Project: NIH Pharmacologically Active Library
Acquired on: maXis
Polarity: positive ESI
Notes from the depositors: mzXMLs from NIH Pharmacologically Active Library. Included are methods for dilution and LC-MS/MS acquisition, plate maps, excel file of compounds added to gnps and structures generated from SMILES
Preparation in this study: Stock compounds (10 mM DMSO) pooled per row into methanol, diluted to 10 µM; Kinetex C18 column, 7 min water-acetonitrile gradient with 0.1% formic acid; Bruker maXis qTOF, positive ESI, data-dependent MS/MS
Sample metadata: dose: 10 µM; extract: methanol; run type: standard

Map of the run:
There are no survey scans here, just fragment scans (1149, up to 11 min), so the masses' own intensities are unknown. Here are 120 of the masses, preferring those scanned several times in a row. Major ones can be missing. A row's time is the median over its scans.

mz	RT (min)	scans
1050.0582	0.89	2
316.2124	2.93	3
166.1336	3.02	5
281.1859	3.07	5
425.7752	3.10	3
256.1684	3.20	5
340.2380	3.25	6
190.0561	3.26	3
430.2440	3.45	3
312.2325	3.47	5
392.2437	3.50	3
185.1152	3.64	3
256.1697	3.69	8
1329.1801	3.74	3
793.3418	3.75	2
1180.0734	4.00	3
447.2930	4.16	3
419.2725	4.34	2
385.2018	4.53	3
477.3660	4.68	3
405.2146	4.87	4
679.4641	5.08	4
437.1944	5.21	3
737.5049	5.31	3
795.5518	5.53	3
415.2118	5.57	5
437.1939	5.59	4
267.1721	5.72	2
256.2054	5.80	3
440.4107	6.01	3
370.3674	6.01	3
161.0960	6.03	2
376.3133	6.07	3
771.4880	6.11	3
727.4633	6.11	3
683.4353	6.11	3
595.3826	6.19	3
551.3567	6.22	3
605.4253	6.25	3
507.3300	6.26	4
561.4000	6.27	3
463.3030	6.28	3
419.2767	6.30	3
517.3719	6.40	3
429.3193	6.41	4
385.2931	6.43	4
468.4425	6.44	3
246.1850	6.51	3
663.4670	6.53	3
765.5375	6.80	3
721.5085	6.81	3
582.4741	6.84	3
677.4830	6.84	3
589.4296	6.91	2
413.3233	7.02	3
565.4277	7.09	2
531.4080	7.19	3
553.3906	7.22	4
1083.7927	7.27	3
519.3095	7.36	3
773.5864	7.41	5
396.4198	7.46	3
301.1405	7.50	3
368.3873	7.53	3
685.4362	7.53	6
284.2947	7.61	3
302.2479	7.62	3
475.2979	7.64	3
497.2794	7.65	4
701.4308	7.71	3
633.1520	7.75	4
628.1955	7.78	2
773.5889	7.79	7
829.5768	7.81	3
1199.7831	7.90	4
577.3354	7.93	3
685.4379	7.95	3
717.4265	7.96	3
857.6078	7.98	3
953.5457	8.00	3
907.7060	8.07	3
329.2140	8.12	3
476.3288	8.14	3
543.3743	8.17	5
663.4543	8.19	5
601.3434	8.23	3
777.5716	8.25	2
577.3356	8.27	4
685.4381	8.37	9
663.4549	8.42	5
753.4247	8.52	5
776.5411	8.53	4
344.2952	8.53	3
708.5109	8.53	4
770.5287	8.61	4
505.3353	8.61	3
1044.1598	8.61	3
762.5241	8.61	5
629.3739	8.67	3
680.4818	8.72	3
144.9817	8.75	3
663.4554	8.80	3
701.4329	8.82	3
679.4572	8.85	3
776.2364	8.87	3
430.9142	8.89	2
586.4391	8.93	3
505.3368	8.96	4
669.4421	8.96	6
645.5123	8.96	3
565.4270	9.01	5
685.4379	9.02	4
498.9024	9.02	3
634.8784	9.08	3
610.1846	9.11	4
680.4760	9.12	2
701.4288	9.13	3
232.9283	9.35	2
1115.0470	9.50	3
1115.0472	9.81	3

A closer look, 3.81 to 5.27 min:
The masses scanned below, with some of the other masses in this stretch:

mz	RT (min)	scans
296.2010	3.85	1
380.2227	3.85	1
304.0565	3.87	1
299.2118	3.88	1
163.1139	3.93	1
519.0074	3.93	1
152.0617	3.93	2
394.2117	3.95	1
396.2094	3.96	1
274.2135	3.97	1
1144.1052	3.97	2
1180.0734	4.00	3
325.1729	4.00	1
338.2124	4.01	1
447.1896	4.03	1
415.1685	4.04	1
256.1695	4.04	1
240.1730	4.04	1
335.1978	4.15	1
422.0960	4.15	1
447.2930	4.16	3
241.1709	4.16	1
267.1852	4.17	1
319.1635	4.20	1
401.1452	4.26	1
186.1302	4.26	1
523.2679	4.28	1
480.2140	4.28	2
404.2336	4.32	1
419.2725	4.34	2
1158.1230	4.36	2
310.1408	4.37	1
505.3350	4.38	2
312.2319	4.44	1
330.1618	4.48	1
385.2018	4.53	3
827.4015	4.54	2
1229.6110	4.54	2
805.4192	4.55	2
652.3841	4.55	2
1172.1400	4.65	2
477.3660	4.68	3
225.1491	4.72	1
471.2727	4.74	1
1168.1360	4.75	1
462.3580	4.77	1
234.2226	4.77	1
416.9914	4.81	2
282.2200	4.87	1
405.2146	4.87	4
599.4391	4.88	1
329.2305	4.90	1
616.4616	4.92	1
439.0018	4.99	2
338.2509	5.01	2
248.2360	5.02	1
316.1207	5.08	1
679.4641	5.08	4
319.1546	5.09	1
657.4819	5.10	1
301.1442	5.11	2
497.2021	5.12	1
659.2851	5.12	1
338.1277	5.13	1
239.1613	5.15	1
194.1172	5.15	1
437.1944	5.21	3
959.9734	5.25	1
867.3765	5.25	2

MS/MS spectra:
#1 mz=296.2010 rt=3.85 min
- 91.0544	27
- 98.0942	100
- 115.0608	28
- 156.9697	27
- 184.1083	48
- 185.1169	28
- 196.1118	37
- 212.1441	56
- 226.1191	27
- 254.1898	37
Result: Tentative composition C20H26NO+. Some main peaks are unassigned, so the spectrum may be mixed.

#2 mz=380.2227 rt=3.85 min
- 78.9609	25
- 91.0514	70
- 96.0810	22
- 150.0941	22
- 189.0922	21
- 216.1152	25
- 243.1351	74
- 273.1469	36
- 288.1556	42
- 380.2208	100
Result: Tentatively donepezil, COc1cc2c(cc1OC)C(=O)C(CC1CCN(Cc3ccccc3)CC1)C2 (C24H29NO3, [M+H]+). Likely class: Piperidines.
Structure candidates for C24H29NO3 [M+H]+, most likely first:
donepezil, COc1cc2c(cc1OC)C(=O)C(CC1CCN(Cc3ccccc3)CC1)C2: 0.58
something else: 0.42
Fragment ions:
96.0810 C6H10N+
189.0922 C12H13O2+
243.1351 C16H19O2+
273.1469 C17H21O3+
288.1556 C17H22NO3+ (C7H8 lost)
380.2208 precursor

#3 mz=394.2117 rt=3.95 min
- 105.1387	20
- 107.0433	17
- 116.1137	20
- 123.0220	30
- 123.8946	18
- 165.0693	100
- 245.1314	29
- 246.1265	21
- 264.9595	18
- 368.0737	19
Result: Tentatively COc1ccccc1N1CCN(CCCCN2C(=O)c3ccccc3C2=O)CC1 (C23H27N3O3, [M+H]+). A better scan would help confirm this.
Structure candidates for C23H27N3O3 [M+H]+, most likely first:
COc1ccccc1N1CCN(CCCCN2C(=O)c3ccccc3C2=O)CC1: 0.54
something else: 0.46
Fragment ions:
107.0433 C2H7N2O3+
165.0693 C13H9+
245.1314 C19H17+
246.1265 C18H16N+

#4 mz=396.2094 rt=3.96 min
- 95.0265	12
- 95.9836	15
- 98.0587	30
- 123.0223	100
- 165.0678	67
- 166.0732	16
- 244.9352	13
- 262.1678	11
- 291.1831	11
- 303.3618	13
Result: Spiperone, O=C(CCCN1CCC2(CC1)C(=O)NCN2c1ccccc1)c1ccc(F)cc1; C23H26FN3O2, [M+H]+. No standard was run. Likely class: Organooxygen compounds.
Structure candidates for C23H26FN3O2 [M+H]+, most likely first:
Spiperone, O=C(CCCN1CCC2(CC1)C(=O)NCN2c1ccccc1)c1ccc(F)cc1: 1.00
something else: 0.00
Fragment ions:
98.0587 C5H8NO+
165.0678 C13H9+

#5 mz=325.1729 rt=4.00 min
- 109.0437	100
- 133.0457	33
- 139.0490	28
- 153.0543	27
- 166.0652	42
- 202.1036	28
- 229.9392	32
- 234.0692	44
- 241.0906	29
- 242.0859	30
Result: Tentatively Citalopram, CN(C)CCCC1(c2ccc(F)cc2)OCc2cc(C#N)ccc21 (C20H21FN2O, [M+H]+). Likely class: Benzene and substituted derivatives.
Structure candidates for C20H21FN2O [M+H]+, most likely first:
Citalopram, CN(C)CCCC1(c2ccc(F)cc2)OCc2cc(C#N)ccc21: 0.61
something else: 0.39
Fragment ions:
109.0437 C7H6F+
133.0457 C9H6F+
202.1036 C13H13FN+

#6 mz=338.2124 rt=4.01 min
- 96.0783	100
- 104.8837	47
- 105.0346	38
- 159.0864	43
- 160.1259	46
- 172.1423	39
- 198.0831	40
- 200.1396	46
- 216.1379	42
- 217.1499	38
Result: Tentative composition C22H28NO2+. Some main peaks are unassigned, so the spectrum may be mixed.

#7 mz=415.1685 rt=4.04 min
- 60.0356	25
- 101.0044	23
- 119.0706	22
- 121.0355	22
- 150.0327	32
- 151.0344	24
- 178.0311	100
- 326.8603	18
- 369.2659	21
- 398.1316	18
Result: Tentatively Diltiazem, COc1ccc(C2Sc3ccccc3N(CCN(C)C)C(=O)C2OC(C)=O)cc1 (C22H26N2O4S, [M+H]+).
Structure candidates for C22H26N2O4S [M+H]+, most likely first:
Diltiazem, COc1ccc(C2Sc3ccccc3N(CCN(C)C)C(=O)C2OC(C)=O)cc1: 0.61
something else: 0.39
Fragment ions:
101.0044 C4H5OS+
119.0706 C5H11O3+
178.0311 C9H8NOS+

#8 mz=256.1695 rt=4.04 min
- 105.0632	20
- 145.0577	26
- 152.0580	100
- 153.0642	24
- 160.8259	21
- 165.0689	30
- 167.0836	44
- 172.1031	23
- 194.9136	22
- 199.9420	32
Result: Tentative composition C17H22NO+. Some main peaks are unassigned, so the spectrum may be mixed.

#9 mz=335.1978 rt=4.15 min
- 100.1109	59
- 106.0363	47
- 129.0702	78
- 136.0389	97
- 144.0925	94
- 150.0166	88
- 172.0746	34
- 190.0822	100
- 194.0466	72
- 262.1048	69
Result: Tentative composition C18H27N2O4+.
Fragment ions:
100.1109 C6H14N+
129.0702 C10H9+
136.0389 C7H6NO2+
150.0166 C7H4NO3+
172.0746 C11H10NO+
262.1048 C14H16NO4+ (C4H11N lost)

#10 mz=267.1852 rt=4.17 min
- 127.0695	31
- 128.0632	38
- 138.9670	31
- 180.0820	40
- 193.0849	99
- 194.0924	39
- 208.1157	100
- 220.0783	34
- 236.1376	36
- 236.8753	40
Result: Composition C18H23N2+; not identified further. Some main peaks are unassigned, so the spectrum may be mixed.

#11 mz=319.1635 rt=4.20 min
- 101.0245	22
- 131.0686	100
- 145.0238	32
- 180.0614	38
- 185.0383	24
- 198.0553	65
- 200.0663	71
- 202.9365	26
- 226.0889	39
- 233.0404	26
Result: Composition C15H22F3N2O2+; not identified further.

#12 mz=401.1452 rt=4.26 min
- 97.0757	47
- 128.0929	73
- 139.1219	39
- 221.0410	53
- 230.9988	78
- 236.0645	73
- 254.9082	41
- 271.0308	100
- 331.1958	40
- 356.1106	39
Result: Tentatively Zuclopenthixol, OCCN1CCN(CCC=C2c3ccccc3Sc3ccc(Cl)cc32)CC1 (C22H25ClN2OS, [M+H]+). Likely class: Benzothiazepines.
Structure candidates, most likely first:
Zuclopenthixol, OCCN1CCN(CCC=C2c3ccccc3Sc3ccc(Cl)cc32)CC1 as [M+H]+: 0.61
OCC[N+]1(CCC=C2c3ccccc3Sc3ccc(Cl)cc32)CCNCC1 as [M]+: 0.03
something else: 0.36
Fragment ions:
97.0757 C5H9N2+
139.1219 C8H15N2+
221.0410 C15H9S+
271.0308 C16H12ClS+

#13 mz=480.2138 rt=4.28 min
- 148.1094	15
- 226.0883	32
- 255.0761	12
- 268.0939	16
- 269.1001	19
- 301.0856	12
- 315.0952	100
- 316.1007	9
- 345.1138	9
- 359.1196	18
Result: Nicardipine, COC(=O)C1=C(C)NC(C)=C(C(=O)OCCN(C)Cc2ccccc2)C1c1cccc([N+](=O)[O-])c1; C26H29N3O6, [M+H]+. No standard was run.
Structure candidates for C26H29N3O6 [M+H]+, most likely first:
Nicardipine, COC(=O)C1=C(C)NC(C)=C(C(=O)OCCN(C)Cc2ccccc2)C1c1cccc([N+](=O)[O-])c1: 0.99
something else: 0.01
Fragment ions:
226.0883 C14H12NO2+
255.0761 C14H11N2O3+
269.1001 C13H17O6+
301.0856 C20H13O3+
315.0952 C16H15N2O5+
359.1196 C18H19N2O6+

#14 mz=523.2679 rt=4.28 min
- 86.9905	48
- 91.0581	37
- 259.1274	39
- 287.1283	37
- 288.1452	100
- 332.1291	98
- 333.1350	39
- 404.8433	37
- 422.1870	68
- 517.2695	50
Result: [M+H]+ of C27H34N6O5, probably COc1cc2nc(N3CCN(C(=O)OCc4ccccc4)C(C(=O)NC(C)(C)C)C3)nc(N)c2cc1OC.
Structure candidates for C27H34N6O5 [M+H]+, most likely first:
COc1cc2nc(N3CCN(C(=O)OCc4ccccc4)C(C(=O)NC(C)(C)C)C3)nc(N)c2cc1OC: 0.83
something else: 0.17
Fragment ions:
288.1452 C14H18N5O2+
332.1291 C21H18NO3+

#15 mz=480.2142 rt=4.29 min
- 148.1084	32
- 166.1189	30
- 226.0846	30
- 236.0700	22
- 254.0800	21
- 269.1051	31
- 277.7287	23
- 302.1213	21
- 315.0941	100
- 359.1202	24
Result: Nicardipine, COC(=O)C1=C(C)NC(C)=C(C(=O)OCCN(C)Cc2ccccc2)C1c1cccc([N+](=O)[O-])c1; C26H29N3O6, [M+H]+. No standard was run.
Structure candidates for C26H29N3O6 [M+H]+, most likely first:
Nicardipine, COC(=O)C1=C(C)NC(C)=C(C(=O)OCCN(C)Cc2ccccc2)C1c1cccc([N+](=O)[O-])c1: 1.00
something else: 0.00
Fragment ions:
148.1084 C5H14N3O2+
166.1189 C5H16N3O3+
226.0846 C14H12NO2+
236.0700 C15H10NO2+
254.0800 C15H12NO3+
269.1051 C19H13N2+
315.0941 C16H15N2O5+
359.1202 C18H19N2O6+

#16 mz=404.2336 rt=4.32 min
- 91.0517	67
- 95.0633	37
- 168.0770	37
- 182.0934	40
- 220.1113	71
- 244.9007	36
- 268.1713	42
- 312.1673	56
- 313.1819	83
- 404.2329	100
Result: Tentatively metergoline, CN1CC(CNC(=O)OCc2ccccc2)CC2c3cccc4c3c(cn4C)CC21 (C25H29N3O2, [M+H]+). Likely class: Quinolines and derivatives.
Structure candidates for C25H29N3O2 [M+H]+, most likely first:
metergoline, CN1CC(CNC(=O)OCc2ccccc2)CC2c3cccc4c3c(cn4C)CC21: 0.61
CN1CC(C(Cc2ccccc2)OC(N)=O)CC2c3cccc4c3c(cn4C)CC21: 0.05
CN1CC(CC(N)C(=O)OCc2ccccc2)CC2c3cccc4[nH]cc(c34)CC21: 0.05
CC(NC(=O)OCc1ccccc1)C1CC2c3cccc4[nH]cc(c34)CC2N(C)C1: 0.05
something else: 0.24
Fragment ions:
91.0517 C2H7N2O2+
168.0770 C7H10N3O2+
182.0934 C8H12N3O2+
220.1113 C16H14N+
268.1713 C18H22NO+
312.1673 C18H22N3O2+ (C7H8 lost)
404.2329 precursor

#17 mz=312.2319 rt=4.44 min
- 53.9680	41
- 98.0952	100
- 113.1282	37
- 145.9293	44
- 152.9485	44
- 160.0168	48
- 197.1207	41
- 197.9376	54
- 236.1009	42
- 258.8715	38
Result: Tentatively biperiden, OC(CCN1CCCCC1)(c1ccccc1)C1CC2C=CC1C2 or a related isomer (C21H29NO, [M+H]+). Some main peaks are unassigned, so the spectrum may be mixed.

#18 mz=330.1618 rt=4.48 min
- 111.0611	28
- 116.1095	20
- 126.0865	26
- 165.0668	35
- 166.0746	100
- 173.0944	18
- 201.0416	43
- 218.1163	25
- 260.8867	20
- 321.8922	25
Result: Composition C20H25ClNO+; not identified further. Some main peaks are unassigned, so the spectrum may be mixed.

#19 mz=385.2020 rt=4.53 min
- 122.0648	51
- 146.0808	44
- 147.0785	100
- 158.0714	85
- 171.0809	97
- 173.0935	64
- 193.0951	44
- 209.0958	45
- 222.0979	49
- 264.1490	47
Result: Tentative composition C23H29O5+. Some main peaks are unassigned, so the spectrum may be mixed.

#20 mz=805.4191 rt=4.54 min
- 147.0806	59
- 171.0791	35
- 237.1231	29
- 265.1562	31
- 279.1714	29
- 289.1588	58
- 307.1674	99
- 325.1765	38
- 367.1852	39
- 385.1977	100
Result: Tentative composition C46H61O12+.
Structure candidates for C46H60O12 [M+H]+, most likely first:
CC12C=CC(=O)C=C1CCC1C2C(O)CC2(C)C1CCC2(O)C(=O)COC(=O)CCC(=O)OCC(=O)C1(O)CCC2C3CCC4=CC(=O)CCC4(C)C3C(O)CC21C: 0.20
something else: 0.80
Fragment ions:
147.0806 C10H11O+
171.0791 C12H11O+
265.1562 C19H21O+
279.1714 C20H23O+
289.1588 C21H21O+
307.1674 C21H23O2+
325.1765 C21H25O3+
367.1852 C23H27O4+

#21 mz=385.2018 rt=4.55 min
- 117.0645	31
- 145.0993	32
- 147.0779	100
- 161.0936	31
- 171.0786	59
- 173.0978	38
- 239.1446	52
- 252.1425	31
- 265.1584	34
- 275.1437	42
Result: Tentative composition C23H29O5+. This ion alone may not settle the call. Some main peaks are unassigned, so the spectrum may be mixed.

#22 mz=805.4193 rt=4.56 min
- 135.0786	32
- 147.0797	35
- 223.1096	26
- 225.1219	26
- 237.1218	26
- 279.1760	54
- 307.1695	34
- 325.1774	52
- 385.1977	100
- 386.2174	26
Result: Tentative composition C46H61O12+. This ion alone may not settle the call.
Fragment ions:
135.0786 C9H11O+
147.0797 C10H11O+
223.1096 C16H15O+
279.1760 C20H23O+
307.1695 C21H23O2+
325.1774 C21H25O3+

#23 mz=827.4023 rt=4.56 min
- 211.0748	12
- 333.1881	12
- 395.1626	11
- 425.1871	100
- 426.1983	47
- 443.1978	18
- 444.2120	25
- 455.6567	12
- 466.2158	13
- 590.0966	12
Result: Tentative composition C46H60NaO12+. This ion alone may not settle the call.

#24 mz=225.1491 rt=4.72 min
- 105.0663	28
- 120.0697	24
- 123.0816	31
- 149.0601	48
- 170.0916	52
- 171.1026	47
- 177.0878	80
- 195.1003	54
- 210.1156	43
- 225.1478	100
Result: Tentative composition C13H21O3+. A better scan would help confirm this.

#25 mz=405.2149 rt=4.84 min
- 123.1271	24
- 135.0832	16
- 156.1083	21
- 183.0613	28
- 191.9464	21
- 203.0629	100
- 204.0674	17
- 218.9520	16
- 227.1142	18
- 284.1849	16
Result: Composition C26H27F2N2+; not identified further. Some main peaks are unassigned, so the spectrum may be mixed.

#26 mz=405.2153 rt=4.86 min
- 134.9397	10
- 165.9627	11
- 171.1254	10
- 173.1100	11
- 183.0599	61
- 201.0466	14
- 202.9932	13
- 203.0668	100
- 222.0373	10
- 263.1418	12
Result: Tentatively flunarizine, Fc1ccc(C(c2ccc(F)cc2)N2CCN(CC=Cc3ccccc3)CC2)cc1 (C26H26F2N2, [M+H]+). Likely class: Benzene and substituted derivatives.
Structure candidates for C26H26F2N2 [M+H]+, most likely first:
flunarizine, Fc1ccc(C(c2ccc(F)cc2)N2CCN(CC=Cc3ccccc3)CC2)cc1: 0.61
something else: 0.39
Fragment ions:
183.0599 C13H8F+
203.0668 C13H9F2+

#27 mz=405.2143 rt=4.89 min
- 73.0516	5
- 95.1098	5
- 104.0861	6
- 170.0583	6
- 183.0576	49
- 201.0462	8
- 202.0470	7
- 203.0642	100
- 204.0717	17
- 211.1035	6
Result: Tentatively flunarizine, Fc1ccc(C(c2ccc(F)cc2)N2CCN(CC=Cc3ccccc3)CC2)cc1 (C26H26F2N2, [M+H]+).
Structure candidates for C26H26F2N2 [M+H]+, most likely first:
flunarizine, Fc1ccc(C(c2ccc(F)cc2)N2CCN(CC=Cc3ccccc3)CC2)cc1: 0.64
something else: 0.36
Fragment ions:
104.0861 C5H11FN+
202.0470 C12H6F2N+
203.0642 C13H9F2+
211.1035 C11H13F2N2+

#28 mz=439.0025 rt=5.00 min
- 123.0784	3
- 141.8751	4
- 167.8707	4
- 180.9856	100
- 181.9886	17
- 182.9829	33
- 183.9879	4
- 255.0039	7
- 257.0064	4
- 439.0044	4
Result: Likely inorganic or metal-containing ion.

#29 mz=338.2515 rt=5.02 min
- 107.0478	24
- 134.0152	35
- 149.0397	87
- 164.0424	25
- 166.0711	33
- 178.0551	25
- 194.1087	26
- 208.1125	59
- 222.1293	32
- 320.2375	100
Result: Tentatively suloctidil, CCCCCCCCNC(C)C(O)c1ccc(SC(C)C)cc1 (C20H35NOS, [M+H]+).

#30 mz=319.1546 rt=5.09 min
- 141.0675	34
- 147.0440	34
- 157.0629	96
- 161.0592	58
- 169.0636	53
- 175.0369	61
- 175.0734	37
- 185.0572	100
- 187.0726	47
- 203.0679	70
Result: Likely formula C18H22O5 ([M+H]+, ion C18H23O5+).
Fragment ions:
147.0440 C9H7O2+
157.0629 C11H9O+
161.0592 C10H9O2+
169.0636 C12H9O+
175.0369 C10H7O3+
175.0734 C11H11O2+
185.0572 C12H9O2+
187.0726 C12H11O2+
203.0679 C12H11O3+

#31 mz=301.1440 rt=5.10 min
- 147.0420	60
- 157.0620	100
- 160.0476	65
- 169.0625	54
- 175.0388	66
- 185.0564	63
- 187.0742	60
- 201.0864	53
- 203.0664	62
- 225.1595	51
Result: Tentative composition C18H21O4+. Some main peaks are unassigned, so the spectrum may be mixed.

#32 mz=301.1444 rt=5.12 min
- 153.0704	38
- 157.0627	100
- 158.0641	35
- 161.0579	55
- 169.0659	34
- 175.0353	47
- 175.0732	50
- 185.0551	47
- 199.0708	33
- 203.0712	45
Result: Tentative composition C18H21O4+. Some main peaks are unassigned, so the spectrum may be mixed.

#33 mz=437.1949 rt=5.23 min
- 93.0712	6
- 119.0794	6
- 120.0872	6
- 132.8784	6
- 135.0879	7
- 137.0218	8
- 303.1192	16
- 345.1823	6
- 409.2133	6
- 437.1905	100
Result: Tentative composition C24H30NaO6+. This ion alone may not settle the call.

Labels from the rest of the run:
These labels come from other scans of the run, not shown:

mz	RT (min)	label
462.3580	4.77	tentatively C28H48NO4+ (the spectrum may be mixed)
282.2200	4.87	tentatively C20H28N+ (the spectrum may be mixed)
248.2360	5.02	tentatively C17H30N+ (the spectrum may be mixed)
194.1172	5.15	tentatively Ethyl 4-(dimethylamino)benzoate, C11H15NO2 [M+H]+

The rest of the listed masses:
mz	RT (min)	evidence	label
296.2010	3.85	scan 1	tentatively C20H26NO+ (the spectrum may be mixed)
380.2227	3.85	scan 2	tentatively donepezil, C24H29NO3 [M+H]+
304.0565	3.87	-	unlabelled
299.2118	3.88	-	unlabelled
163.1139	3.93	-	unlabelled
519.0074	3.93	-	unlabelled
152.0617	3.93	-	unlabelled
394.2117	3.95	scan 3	tentatively COc1ccccc1N1CCN(CCCCN2C(=O)c3ccccc3C2=O)CC1, C23H27N3O3 [M+H]+
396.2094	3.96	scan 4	Spiperone, C23H26FN3O2 [M+H]+
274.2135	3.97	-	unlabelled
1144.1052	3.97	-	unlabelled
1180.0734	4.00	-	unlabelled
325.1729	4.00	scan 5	tentatively Citalopram, C20H21FN2O [M+H]+
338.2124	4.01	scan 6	tentatively C22H28NO2+ (the spectrum may be mixed)
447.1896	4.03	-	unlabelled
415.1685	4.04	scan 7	tentatively Diltiazem, C22H26N2O4S [M+H]+
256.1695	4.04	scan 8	tentatively C17H22NO+ (the spectrum may be mixed)
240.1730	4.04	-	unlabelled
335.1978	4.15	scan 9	tentatively C18H27N2O4+
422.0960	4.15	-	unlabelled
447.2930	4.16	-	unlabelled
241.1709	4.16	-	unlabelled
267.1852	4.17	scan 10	probably C18H23N2+ (the spectrum may be mixed)
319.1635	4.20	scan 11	probably C15H22F3N2O2+
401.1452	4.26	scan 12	tentatively Zuclopenthixol, C22H25ClN2OS [M+H]+
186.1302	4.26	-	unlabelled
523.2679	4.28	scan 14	likely COc1cc2nc(N3CCN(C(=O)OCc4ccccc4)C(C(=O)NC(C)(C)C)C3)nc(N)c2cc1OC, C27H34N6O5 [M+H]+
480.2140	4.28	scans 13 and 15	Nicardipine, C26H29N3O6 [M+H]+
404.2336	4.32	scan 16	tentatively metergoline, C25H29N3O2 [M+H]+
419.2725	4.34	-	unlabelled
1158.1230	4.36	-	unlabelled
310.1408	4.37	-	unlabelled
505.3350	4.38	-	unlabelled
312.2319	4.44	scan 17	tentatively biperiden or an isomer, C21H29NO [M+H]+ (the spectrum may be mixed)
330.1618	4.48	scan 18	probably C20H25ClNO+ (the spectrum may be mixed)
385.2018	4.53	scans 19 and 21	tentatively C23H29O5+ (the spectrum may be mixed)
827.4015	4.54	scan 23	tentatively C46H60NaO12+
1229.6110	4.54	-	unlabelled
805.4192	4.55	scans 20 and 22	tentatively C46H61O12+
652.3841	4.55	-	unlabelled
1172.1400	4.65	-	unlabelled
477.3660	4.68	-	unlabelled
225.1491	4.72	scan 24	tentatively C13H21O3+
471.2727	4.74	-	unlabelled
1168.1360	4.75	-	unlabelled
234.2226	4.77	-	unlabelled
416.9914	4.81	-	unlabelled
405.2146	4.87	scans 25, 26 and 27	tentatively flunarizine, C26H26F2N2 [M+H]+
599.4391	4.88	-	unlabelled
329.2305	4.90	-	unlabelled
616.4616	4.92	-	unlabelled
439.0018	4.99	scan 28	probably an inorganic or metal-containing ion
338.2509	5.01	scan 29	tentatively suloctidil, C20H35NOS [M+H]+
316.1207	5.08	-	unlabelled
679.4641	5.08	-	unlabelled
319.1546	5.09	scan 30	probably C18H22O5 [M+H]+
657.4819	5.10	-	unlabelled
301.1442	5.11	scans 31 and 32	tentatively C18H21O4+ (the spectrum may be mixed)
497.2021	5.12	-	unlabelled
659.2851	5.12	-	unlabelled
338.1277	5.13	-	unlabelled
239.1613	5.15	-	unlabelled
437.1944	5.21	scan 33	tentatively C24H30NaO6+
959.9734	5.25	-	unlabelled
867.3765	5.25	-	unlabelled